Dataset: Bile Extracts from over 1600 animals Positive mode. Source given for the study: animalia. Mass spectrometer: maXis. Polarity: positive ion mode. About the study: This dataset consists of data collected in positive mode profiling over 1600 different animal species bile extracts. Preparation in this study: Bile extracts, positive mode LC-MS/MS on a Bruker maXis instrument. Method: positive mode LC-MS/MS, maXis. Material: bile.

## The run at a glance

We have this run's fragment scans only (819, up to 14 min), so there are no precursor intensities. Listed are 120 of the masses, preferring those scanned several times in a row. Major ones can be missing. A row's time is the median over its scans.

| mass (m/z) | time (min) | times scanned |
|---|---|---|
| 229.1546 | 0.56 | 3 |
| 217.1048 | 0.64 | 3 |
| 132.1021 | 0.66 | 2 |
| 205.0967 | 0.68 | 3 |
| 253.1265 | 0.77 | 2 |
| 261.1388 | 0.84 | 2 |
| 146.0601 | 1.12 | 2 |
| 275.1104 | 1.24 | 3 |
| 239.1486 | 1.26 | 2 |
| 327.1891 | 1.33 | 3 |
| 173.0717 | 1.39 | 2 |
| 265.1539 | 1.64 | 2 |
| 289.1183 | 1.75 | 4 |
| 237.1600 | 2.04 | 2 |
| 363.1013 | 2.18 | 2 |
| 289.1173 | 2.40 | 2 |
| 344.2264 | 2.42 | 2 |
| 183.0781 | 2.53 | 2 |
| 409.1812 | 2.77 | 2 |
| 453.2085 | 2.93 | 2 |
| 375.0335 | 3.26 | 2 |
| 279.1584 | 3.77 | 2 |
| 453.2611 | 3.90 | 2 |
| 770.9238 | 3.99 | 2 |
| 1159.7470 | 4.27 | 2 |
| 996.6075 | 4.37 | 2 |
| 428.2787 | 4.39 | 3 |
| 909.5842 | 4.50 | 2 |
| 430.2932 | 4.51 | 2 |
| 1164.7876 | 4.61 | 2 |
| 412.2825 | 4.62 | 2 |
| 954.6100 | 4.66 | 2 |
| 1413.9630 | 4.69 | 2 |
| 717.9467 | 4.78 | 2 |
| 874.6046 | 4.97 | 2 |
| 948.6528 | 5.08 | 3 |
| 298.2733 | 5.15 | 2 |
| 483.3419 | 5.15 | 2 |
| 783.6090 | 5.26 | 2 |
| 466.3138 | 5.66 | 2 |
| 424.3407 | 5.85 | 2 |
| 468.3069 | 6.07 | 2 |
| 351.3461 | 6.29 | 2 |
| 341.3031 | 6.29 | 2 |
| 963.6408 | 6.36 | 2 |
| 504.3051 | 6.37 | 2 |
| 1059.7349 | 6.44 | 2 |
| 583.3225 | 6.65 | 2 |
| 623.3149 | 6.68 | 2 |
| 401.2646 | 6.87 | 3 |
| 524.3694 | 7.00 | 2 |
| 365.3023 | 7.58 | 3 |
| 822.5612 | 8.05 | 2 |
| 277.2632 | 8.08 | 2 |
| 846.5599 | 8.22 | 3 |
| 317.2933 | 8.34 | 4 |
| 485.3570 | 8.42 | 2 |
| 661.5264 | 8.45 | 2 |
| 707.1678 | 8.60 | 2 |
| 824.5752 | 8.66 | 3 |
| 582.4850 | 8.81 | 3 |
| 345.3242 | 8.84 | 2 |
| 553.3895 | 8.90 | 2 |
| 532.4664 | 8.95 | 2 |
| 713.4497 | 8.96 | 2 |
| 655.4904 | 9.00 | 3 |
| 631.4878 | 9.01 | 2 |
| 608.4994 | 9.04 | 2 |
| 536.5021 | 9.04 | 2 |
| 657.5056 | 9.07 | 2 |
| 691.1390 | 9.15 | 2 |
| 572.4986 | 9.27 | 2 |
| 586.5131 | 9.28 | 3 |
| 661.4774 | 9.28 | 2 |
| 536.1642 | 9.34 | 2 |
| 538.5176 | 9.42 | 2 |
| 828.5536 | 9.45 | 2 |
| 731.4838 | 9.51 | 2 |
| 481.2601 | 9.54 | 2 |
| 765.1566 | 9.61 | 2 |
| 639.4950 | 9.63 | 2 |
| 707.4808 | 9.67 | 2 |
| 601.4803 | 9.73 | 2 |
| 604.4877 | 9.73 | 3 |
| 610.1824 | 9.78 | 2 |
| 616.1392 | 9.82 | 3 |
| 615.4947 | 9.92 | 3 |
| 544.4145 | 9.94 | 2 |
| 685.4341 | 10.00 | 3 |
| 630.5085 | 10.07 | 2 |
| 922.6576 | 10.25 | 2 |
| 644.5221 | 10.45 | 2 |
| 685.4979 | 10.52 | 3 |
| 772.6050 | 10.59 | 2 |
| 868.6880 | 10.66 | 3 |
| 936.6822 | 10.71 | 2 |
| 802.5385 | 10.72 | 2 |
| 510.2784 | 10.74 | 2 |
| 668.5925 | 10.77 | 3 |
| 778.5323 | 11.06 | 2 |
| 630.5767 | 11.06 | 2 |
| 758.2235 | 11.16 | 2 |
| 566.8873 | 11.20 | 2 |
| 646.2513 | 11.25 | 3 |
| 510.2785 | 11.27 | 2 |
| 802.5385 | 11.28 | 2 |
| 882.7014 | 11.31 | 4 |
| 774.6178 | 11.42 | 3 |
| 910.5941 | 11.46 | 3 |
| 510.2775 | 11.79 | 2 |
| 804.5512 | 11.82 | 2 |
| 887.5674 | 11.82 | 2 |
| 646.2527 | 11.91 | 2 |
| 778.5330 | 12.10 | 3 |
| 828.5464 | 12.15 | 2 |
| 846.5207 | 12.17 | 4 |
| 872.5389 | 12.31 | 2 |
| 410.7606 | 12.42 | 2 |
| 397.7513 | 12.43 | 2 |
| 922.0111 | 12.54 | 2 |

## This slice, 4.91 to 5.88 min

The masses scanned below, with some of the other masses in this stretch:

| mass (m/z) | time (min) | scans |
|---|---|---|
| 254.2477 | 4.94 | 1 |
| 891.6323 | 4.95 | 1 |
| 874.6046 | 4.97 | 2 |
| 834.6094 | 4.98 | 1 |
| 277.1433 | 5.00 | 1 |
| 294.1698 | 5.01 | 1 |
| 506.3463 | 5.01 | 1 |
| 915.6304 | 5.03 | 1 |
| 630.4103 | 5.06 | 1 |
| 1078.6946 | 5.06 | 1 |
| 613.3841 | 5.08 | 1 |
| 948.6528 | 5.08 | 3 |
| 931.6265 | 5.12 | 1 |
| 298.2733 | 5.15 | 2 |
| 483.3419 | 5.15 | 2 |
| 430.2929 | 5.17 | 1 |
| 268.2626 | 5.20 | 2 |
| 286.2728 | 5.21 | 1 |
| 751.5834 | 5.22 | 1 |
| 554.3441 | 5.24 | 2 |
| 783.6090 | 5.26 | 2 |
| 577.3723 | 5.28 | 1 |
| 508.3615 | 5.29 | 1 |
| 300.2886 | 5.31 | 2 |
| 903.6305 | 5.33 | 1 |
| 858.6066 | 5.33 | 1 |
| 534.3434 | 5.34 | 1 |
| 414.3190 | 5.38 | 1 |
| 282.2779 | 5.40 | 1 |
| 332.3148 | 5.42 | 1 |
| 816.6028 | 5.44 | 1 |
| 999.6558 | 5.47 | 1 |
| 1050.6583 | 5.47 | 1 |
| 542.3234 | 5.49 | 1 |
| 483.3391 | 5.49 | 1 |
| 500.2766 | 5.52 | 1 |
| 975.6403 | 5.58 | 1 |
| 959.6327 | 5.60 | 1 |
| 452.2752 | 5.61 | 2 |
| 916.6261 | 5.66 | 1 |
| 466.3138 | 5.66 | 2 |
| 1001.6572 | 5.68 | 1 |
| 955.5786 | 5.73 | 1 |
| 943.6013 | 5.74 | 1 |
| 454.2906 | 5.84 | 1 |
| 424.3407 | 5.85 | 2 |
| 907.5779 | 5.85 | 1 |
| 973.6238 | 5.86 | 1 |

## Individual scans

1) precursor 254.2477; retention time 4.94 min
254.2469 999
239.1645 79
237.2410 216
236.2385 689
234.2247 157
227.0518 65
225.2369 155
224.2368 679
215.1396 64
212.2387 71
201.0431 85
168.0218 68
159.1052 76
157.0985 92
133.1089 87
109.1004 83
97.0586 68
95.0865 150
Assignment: Best ion formula, uncertain: C16H32NO+.
Peaks:
  95.0865 = C7H11+
  109.1004 = C8H13+
  212.2387 = C14H30N+
  224.2368 = C15H30N+
  236.2385 = C16H30N+
  254.2469 = C16H32NO+ precursor

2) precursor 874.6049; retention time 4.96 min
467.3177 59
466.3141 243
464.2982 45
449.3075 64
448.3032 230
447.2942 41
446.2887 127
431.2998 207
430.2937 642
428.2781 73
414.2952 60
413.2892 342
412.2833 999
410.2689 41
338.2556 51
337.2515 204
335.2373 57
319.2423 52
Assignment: Ion formula C50H84NO11+; adduct and structure open. Another ion of the same compound would help confirm this.
Peaks:
  319.2423 = C24H31+
  335.2373 = C24H31O+
  337.2515 = C24H33O+
  410.2689 = C26H36NO3+
  412.2833 = C26H38NO3+
  428.2781 = C26H38NO4+
  430.2937 = C26H40NO4+
  446.2887 = C26H40NO5+

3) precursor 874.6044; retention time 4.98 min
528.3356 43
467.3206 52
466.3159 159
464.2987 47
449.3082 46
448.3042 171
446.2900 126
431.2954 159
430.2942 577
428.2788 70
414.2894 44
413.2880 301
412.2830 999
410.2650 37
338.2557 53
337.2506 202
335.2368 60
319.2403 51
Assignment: Best ion formula, uncertain: C50H84NO11+. Another ion of the same compound would help confirm this.
Peaks:
  319.2403 = C24H31+
  335.2368 = C24H31O+
  337.2506 = C24H33O+
  412.2830 = C26H38NO3+
  428.2788 = C26H38NO4+
  430.2942 = C26H40NO4+
  446.2900 = C26H40NO5+
  448.3042 = C26H42NO5+
  464.2987 = C26H42NO6+
  466.3159 = C26H44NO6+

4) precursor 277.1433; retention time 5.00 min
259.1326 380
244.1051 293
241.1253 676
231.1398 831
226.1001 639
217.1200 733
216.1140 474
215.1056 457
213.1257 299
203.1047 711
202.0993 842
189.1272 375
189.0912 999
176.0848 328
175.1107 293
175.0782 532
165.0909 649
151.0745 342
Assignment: Ion formula C16H21O4+; adduct and structure open.
Peaks:
  151.0745 = C9H11O2+
  165.0909 = C10H13O2+
  175.1107 = C12H15O+
  189.0912 = C12H13O2+
  189.1272 = C13H17O+
  203.1047 = C13H15O2+
  213.1257 = C15H17O+
  215.1056 = C14H15O2+
  217.1200 = C14H17O2+
  231.1398 = C15H19O2+
  259.1326 = C16H19O3+
Ranked candidates for C16H20O4 [M+H]+:
  CC(=CCC1=C(C)C(=O)C(C)=C(C)C1=O)CCC(=O)O (0.15)
  CC1=C(C)C(=O)C(CCC2(C)CCC(=O)O2)=C(C)C1=O (0.09)
  C=CCC1=C(C)C(=O)C(C(C)(C)CC(=O)O)=C(C)C1=O (0.04)
  other (0.72)

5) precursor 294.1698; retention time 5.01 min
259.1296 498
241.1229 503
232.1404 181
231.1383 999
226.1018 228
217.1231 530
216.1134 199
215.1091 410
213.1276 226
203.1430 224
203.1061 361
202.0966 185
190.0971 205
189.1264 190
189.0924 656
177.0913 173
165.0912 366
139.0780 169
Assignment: Ion C16H24NO4+, likely [M+NH4]+ of C16H20O4; structure open.
Peaks:
  165.0912 = C10H13O2+
  177.0913 = C11H13O2+
  189.0924 = C12H13O2+
  189.1264 = C13H17O+
  203.1061 = C13H15O2+
  203.1430 = C14H19O+
  213.1276 = C15H17O+
  217.1231 = C14H17O2+
  231.1383 = C15H19O2+
  241.1229 = C16H17O2+
Ranked candidates for C16H20O4 [M+NH4]+:
  CC1=C(C)C(=O)C(CCC2(C)CCC(=O)O2)=C(C)C1=O (0.38)
  CC(=CCC1=C(C)C(=O)C(C)=C(C)C1=O)CCC(=O)O (0.11)
  other (0.51)

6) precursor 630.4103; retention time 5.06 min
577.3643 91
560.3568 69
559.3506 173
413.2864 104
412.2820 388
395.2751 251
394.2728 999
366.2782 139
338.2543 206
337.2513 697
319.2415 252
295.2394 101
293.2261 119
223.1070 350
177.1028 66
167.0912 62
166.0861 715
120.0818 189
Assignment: Ion C35H56N3O7+, likely [M+NH4]+ of C35H52N2O7; structure open. Class: Steroids and steroid derivatives.
Peaks:
  120.0818 = C8H10N+
  166.0861 = C9H12NO2+
  177.1028 = C10H13N2O+
  223.1070 = C11H15N2O3+
  293.2261 = C22H29+
  319.2415 = C24H31+
  366.2782 = C25H36NO+
  559.3506 = C35H47N2O4+
  577.3643 = C35H49N2O5+
Ranked candidates for C35H52N2O7 [M+NH4]+:
  CC(CCC(=O)NCC(=O)NC(Cc1ccccc1)C(=O)O)C1CCC2C3C(O)CC4CC(O)CCC4(C)C3CC(O)C12C (in silico) (0.19)
  other (0.81)

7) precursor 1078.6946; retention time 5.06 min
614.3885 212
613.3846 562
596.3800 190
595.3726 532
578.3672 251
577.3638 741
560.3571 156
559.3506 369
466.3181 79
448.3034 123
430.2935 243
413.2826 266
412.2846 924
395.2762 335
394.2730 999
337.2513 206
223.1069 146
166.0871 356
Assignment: Best ion formula, uncertain: C56H104NO14S2+. Another ion of the same compound would help confirm this.
Peaks:
  166.0871 = C9H12NO2+
  337.2513 = C24H33O+

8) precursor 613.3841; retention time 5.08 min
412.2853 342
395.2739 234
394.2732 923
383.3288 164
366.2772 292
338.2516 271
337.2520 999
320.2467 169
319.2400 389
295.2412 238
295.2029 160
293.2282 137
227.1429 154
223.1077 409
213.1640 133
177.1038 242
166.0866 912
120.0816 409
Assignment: Elutes with scan 6, and the two masses fit one molecule, C35H52N2O7, as [M+NH4]+ there and [M+H]+ here. The ion is then C35H53N2O7+.
Peaks:
  120.0816 = C8H10N+
  166.0866 = C9H12NO2+
  213.1640 = C16H21+
  223.1077 = C11H15N2O3+
  227.1429 = C16H19O+
  293.2282 = C22H29+
  295.2412 = C22H31+
  337.2520 = C24H33O+
  338.2516 = C16H36NO6+
  366.2772 = C25H36NO+
  394.2732 = C26H36NO2+
  412.2853 = C26H38NO3+
Ranked candidates for C35H52N2O7 [M+H]+:
  CC(CCC(=O)NCC(=O)NC(Cc1ccccc1)C(=O)O)C1CCC2C3C(O)CC4CC(O)CCC4(C)C3CC(O)C12C (in silico) (0.21)
  other (0.79)

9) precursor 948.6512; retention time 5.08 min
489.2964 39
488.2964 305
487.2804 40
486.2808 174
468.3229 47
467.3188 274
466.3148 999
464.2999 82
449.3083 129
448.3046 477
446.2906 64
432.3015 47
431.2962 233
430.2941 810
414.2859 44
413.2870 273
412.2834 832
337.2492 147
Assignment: [2M+NH4]+ of C26H43NO6, probably glycocholic acid, CC(CCC(=O)NCC(=O)O)C1CCC2C3C(O)CC4CC(O)CCC4(C)C3CC(O)C12C. Another ion of the same compound would help confirm this.
Peaks:
  446.2906 = C26H40NO5+

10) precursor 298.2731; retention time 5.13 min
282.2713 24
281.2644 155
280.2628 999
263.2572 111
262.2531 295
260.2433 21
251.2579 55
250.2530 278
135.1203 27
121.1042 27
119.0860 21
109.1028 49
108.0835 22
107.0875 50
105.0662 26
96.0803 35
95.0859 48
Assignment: A weak lead: SPB 18:2;O2, C18H35NO2, [M+H]+.
Peaks:
  95.0859 = C7H11+
  250.2530 = C17H32N+
  262.2531 = C18H32N+
  280.2628 = C18H34NO+

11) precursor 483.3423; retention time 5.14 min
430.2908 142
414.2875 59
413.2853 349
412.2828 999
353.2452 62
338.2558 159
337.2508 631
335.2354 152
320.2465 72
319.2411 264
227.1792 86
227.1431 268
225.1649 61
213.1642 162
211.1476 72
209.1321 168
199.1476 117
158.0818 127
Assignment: Comes out with scan 9, and the two masses fit one molecule, C26H43NO6, as [2M+NH4]+ there and [M+NH4]+ here. Level 3: C26H43NO6 | [M+NH4]+ | glycocholic acid or isomer | C1C(O)C2C(CC(O)C3(C)C(C(C)CCC(=O)NCC(=O)O)CCC23)C2(C)CCC(O)CC12.
Peaks:
  158.0818 = C7H12NO3+
  199.1476 = C15H19+
  209.1321 = C16H17+
  211.1476 = C16H19+
  213.1642 = C16H21+
  225.1649 = C17H21+
  227.1431 = C16H19O+
  227.1792 = C17H23+
  319.2411 = C24H31+
  412.2828 = C26H38NO3+
  430.2908 = C26H40NO4+

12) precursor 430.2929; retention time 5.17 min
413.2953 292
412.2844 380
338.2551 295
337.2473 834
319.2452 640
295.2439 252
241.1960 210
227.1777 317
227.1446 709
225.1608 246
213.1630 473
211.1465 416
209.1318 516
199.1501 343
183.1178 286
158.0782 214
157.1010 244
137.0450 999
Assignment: Ion formula C26H40NO4+; adduct and structure open.
Peaks:
  157.1010 = C12H13+
  183.1178 = C14H15+
  209.1318 = C16H17+
  211.1465 = C16H19+
  213.1630 = C16H21+
  227.1446 = C16H19O+
  227.1777 = C17H23+
  241.1960 = C18H25+
  295.2439 = C22H31+
  412.2844 = C26H38NO3+

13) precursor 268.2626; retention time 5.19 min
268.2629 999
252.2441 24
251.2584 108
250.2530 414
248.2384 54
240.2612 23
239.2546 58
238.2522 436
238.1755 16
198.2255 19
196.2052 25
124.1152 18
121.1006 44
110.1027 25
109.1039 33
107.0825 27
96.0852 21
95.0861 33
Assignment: Ion formula C17H34NO+; adduct and structure open.
Peaks:
  95.0861 = C7H11+
  121.1006 = C9H13+
  196.2052 = C13H26N+
  238.2522 = C16H32N+
  250.2530 = C17H32N+
  268.2629 = C17H34NO+ precursor

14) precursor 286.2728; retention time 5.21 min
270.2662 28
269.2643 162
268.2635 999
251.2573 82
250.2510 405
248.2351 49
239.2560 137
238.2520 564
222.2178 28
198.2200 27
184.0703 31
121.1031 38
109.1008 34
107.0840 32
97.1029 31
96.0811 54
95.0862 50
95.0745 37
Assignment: Ion formula C17H36NO2+; adduct and structure open.
Peaks:
  95.0862 = C7H11+
  96.0811 = C6H10N+
  238.2520 = C16H32N+
  250.2510 = C17H32N+
  268.2635 = C17H34NO+

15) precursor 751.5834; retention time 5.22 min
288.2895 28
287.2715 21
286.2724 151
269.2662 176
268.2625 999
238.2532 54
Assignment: Likely the lipid HexCer 37:5;O2 (C43H75NO8, [M+NH4]+).
Peaks:
  238.2532 = C16H32N+
  268.2625 = C17H34NO+
  286.2724 = C17H36NO2+

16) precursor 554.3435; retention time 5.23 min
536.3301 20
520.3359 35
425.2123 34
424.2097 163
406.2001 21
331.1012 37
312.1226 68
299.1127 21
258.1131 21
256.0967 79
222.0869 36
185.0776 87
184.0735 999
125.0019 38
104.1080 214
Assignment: Ion C26H53NO9P+, likely [M+H]+ of C26H52NO9P; structure open. This scan alone may not settle the call.
Peaks:
  104.1080 = C5H14NO+
  256.0967 = C15H14NO3+
  312.1226 = C11H23NO7P+
  424.2097 = C18H35NO8P+
Ranked candidates for C26H52NO9P [M+H]+:
  CC(=O)OC(COCCCCCCCCCCCCCCCC(=O)O)COP(=O)([O-])OCC[N+](C)(C)C (0.08)
  other (0.92)

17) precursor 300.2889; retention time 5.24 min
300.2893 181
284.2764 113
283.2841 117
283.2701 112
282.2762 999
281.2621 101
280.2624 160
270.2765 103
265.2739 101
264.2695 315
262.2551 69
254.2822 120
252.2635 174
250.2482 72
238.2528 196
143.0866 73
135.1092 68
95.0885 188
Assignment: Ion formula C18H38NO2+; adduct and structure open.
Peaks:
  238.2528 = C16H32N+
  254.2822 = C17H36N+
  264.2695 = C18H34N+
  270.2765 = C17H36NO+
  282.2762 = C18H36NO+
  300.2893 = C18H38NO2+ precursor

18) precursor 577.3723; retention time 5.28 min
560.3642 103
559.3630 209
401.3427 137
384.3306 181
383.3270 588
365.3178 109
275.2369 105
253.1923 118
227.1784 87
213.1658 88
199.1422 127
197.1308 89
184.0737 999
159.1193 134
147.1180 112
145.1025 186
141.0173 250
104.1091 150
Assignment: Neutral losses: H2O to 559.3630, C6H8O6 to 401.3427.

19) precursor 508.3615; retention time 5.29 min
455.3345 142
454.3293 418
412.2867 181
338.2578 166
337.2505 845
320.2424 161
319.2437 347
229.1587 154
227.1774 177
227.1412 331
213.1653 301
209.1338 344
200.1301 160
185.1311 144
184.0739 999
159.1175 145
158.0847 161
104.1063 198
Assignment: Level 4: C29H49NO6 | [M+H]+.
Peaks:
  104.1063 = C5H14NO+
  159.1175 = C12H15+
  185.1311 = C14H17+
  209.1338 = C16H17+
  213.1653 = C16H21+
  227.1412 = C16H19O+
  227.1774 = C17H23+
  229.1587 = C16H21O+
  320.2424 = C16H34NO5+
  412.2867 = C26H38NO3+
  454.3293 = C29H44NO3+

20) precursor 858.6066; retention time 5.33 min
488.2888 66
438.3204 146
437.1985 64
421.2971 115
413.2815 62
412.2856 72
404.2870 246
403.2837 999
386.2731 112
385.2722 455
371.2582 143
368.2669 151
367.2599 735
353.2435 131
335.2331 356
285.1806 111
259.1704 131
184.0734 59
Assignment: Best ion formula, uncertain: C50H84NO10+. Another ion of the same compound would help confirm this.
Peaks:
  259.1704 = C17H23O2+
  335.2331 = C24H31O+
  353.2435 = C24H33O2+
  367.2599 = C25H35O2+
  368.2669 = C17H38NO7+
  371.2582 = C24H35O3+
  385.2722 = C25H37O3+
  403.2837 = C25H39O4+
  413.2815 = C30H37O+
  438.3204 = C25H44NO5+
  488.2888 = C24H42NO9+

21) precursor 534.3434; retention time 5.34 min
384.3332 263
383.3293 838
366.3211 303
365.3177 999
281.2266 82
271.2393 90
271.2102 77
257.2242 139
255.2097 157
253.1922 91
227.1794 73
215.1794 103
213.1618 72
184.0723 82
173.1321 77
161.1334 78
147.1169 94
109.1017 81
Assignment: Best ion formula, uncertain: C27H52NO7S+.

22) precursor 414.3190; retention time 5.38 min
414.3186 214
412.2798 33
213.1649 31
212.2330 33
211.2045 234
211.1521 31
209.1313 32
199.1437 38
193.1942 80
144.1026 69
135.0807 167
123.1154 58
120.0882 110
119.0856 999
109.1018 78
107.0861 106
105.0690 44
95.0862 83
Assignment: Best ion formula, uncertain: C23H44NO5+. The call may need more than this one scan.
Peaks:
  95.0862 = C7H11+
  105.0690 = C8H9+
  107.0861 = C8H11+
  109.1018 = C8H13+
  119.0856 = C9H11+
  123.1154 = C9H15+
  135.0807 = C9H11O+
  193.1942 = C14H25+
  211.2045 = C14H27O+
  414.3186 = C23H44NO5+ precursor
Ranked candidates for C23H40O5 [M+NH4]+:
  nonoxynol 4, CCCCCCCCCc1ccc(OCCOCCOCCOCCO)cc1 (0.15)
  CCCCCCC(C)(C)c1ccc(OCCOCCOCCOCCO)cc1 (0.13)
  other (0.72)

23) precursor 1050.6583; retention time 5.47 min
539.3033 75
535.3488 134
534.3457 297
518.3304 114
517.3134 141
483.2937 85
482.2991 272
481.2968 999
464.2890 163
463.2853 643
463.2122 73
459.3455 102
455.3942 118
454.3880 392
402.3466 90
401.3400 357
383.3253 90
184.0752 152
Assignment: Ion C54H100NO14S2+, likely [2M+NH4]+ of C27H48O7S; structure open. Another ion of the same compound would help confirm this.
Peaks:
  184.0752 = C12H10NO+
  454.3880 = C27H52NO4+

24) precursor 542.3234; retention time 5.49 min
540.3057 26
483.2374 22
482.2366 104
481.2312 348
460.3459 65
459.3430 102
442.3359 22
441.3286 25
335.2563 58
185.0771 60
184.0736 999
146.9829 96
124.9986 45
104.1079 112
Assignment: A weak lead: LPC 20:5, C28H48NO7P, [M+H]+. This scan alone may not settle the call.
Peaks:
  104.1079 = C5H14NO+
  124.9986 = C2H6O4P+
  146.9829 = C4H4O4P+
  335.2563 = C21H35O3+

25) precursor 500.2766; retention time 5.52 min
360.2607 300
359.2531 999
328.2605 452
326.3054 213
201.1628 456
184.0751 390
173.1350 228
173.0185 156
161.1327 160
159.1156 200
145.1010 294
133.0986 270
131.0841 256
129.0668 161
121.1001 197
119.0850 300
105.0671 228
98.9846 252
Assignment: Ion formula C25H43NO7P+; adduct and structure open.
Peaks:
  98.9846 = H4O4P+
  119.0850 = C9H11+
  121.1001 = C9H13+
  131.0841 = C10H11+
  145.1010 = C11H13+
  159.1156 = C12H15+
  161.1327 = C12H17+
  184.0751 = C12H10NO+
  201.1628 = C15H21+
  326.3054 = C20H40NO2+

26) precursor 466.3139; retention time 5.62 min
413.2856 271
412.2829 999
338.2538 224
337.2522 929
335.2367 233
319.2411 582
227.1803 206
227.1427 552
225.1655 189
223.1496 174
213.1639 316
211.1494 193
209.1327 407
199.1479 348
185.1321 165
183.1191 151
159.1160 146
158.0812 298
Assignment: C26H43NO6, seen as [M+H]+. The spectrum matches glycocholic acid, CC(CCC(=O)NCC(=O)O)C1CCC2C3C(O)CC4CC(O)CCC4(C)C3CC(O)C12C (MSI level 2).
Peaks:
  158.0812 = C7H12NO3+
  159.1160 = C12H15+
  185.1321 = C14H17+
  199.1479 = C15H19+
  209.1327 = C16H17+
  211.1494 = C16H19+
  213.1639 = C16H21+
  223.1496 = C17H19+
  225.1655 = C17H21+
  227.1427 = C16H19O+
  227.1803 = C17H23+
  319.2411 = C24H31+
  337.2522 = C24H33O+
  412.2829 = C26H38NO3+

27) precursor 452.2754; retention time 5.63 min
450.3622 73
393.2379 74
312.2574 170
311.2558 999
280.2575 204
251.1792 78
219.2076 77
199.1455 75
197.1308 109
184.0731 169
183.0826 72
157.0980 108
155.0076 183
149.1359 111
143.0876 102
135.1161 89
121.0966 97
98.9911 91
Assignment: Ion formula C21H43NO7P+; adduct and structure open.
Peaks:
  135.1161 = C10H15+
  184.0731 = C5H15NO4P+
  311.2558 = C19H35O3+
  393.2379 = C19H38O6P+

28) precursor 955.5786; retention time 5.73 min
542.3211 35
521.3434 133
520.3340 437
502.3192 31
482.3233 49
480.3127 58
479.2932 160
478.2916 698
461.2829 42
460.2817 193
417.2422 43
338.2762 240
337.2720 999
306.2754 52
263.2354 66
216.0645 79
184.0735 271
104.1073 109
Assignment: A weak lead: LPE 18:2, C23H44NO7P, [2M+H]+. Another ion of the same compound would help confirm this.
Peaks:
  104.1073 = C5H14NO+
  263.2354 = C18H31O+

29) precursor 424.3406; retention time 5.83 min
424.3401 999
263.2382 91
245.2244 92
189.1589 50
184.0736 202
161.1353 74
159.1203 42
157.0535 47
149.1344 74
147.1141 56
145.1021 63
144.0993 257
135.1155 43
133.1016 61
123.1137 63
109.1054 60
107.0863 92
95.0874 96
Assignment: Fragments with one fitting formula: 133.1016 C10H13+, 107.0863 C8H11+.

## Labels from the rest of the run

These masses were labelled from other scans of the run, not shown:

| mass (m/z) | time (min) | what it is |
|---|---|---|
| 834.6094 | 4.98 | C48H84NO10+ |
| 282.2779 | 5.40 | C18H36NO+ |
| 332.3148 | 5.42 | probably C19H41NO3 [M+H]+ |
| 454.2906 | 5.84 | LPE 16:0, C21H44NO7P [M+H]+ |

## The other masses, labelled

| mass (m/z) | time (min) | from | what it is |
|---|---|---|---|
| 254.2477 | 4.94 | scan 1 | tentatively C16H32NO+ |
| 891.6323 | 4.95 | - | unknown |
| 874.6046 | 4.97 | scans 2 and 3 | probably C50H84NO11+ |
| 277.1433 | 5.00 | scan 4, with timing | probably [M+H]+ of the molecule that gives 294.1698 (C16H20O4) |
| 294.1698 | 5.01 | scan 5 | probably C16H20O4 [M+NH4]+ |
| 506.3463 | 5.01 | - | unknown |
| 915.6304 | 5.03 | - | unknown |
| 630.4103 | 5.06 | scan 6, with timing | probably [M+NH4]+ of the molecule that gives 613.3841 (C35H52N2O7) |
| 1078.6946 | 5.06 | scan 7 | tentatively C56H104NO14S2+ |
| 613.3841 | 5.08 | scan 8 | probably C35H52N2O7 [M+H]+ |
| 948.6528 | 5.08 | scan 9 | likely glycocholic acid, C26H43NO6 [2M+NH4]+ |
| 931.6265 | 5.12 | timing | probably [2M+H]+ of the molecule that gives 948.6528 (likely glycocholic acid) |
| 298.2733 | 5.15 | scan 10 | tentatively SPB 18:2;O2, C18H35NO2 [M+H]+ |
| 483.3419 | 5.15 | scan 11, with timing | probably [M+NH4]+ of the molecule that gives 948.6528 (likely glycocholic acid) |
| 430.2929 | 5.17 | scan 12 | C26H40NO4+ |
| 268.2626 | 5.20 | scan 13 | C17H34NO+ |
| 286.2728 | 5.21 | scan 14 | C17H36NO2+ |
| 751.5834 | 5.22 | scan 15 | likely HexCer 37:5;O2, C43H75NO8 [M+NH4]+ |
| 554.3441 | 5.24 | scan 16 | probably C26H52NO9P [M+H]+ |
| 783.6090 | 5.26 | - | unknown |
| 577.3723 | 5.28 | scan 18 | unknown |
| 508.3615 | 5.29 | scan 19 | probably C29H49NO6 [M+H]+ |
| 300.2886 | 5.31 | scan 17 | C18H38NO2+ |
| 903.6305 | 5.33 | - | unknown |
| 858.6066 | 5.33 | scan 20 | tentatively C50H84NO10+ |
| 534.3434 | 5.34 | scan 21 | tentatively C27H52NO7S+ |
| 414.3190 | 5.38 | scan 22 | tentatively C23H44NO5+ |
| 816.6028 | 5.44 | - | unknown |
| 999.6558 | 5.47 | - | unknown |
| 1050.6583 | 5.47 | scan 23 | probably C27H48O7S [2M+NH4]+ |
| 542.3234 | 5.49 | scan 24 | tentatively LPC 20:5, C28H48NO7P [M+H]+ |
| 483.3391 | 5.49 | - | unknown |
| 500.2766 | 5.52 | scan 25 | C25H43NO7P+ |
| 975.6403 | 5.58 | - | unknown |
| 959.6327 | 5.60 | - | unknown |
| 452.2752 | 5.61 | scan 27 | C21H43NO7P+ |
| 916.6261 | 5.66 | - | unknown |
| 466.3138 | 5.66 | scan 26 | putatively glycocholic acid, C26H43NO6 [M+H]+ |
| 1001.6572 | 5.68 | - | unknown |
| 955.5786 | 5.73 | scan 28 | tentatively LPE 18:2, C23H44NO7P [2M+H]+ |
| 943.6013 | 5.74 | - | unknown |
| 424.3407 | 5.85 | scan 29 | unknown |
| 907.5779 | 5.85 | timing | probably [2M+H]+ of the molecule that gives 454.2906 (LPE 16:0) |
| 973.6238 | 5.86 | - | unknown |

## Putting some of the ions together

- At 5.01 min, 2 masses probably come from one molecule, C16H20O4: 294.1698 [M+NH4]+ and 277.1433 [M+H]+.
- At 5.08 min, 2 masses probably come from one molecule, C35H52N2O7: 613.3841 [M+H]+ and 630.4103 [M+NH4]+.
- At 5.08 min, 3 masses probably come from one molecule, likely glycocholic acid (C26H43NO6): 948.6528 [2M+NH4]+, 483.3419 [M+NH4]+ and 931.6265 [2M+H]+.
- At 5.84 min, 2 masses probably come from one molecule, LPE 16:0 (C21H44NO7P): 454.2906 [M+H]+ and 907.5779 [2M+H]+.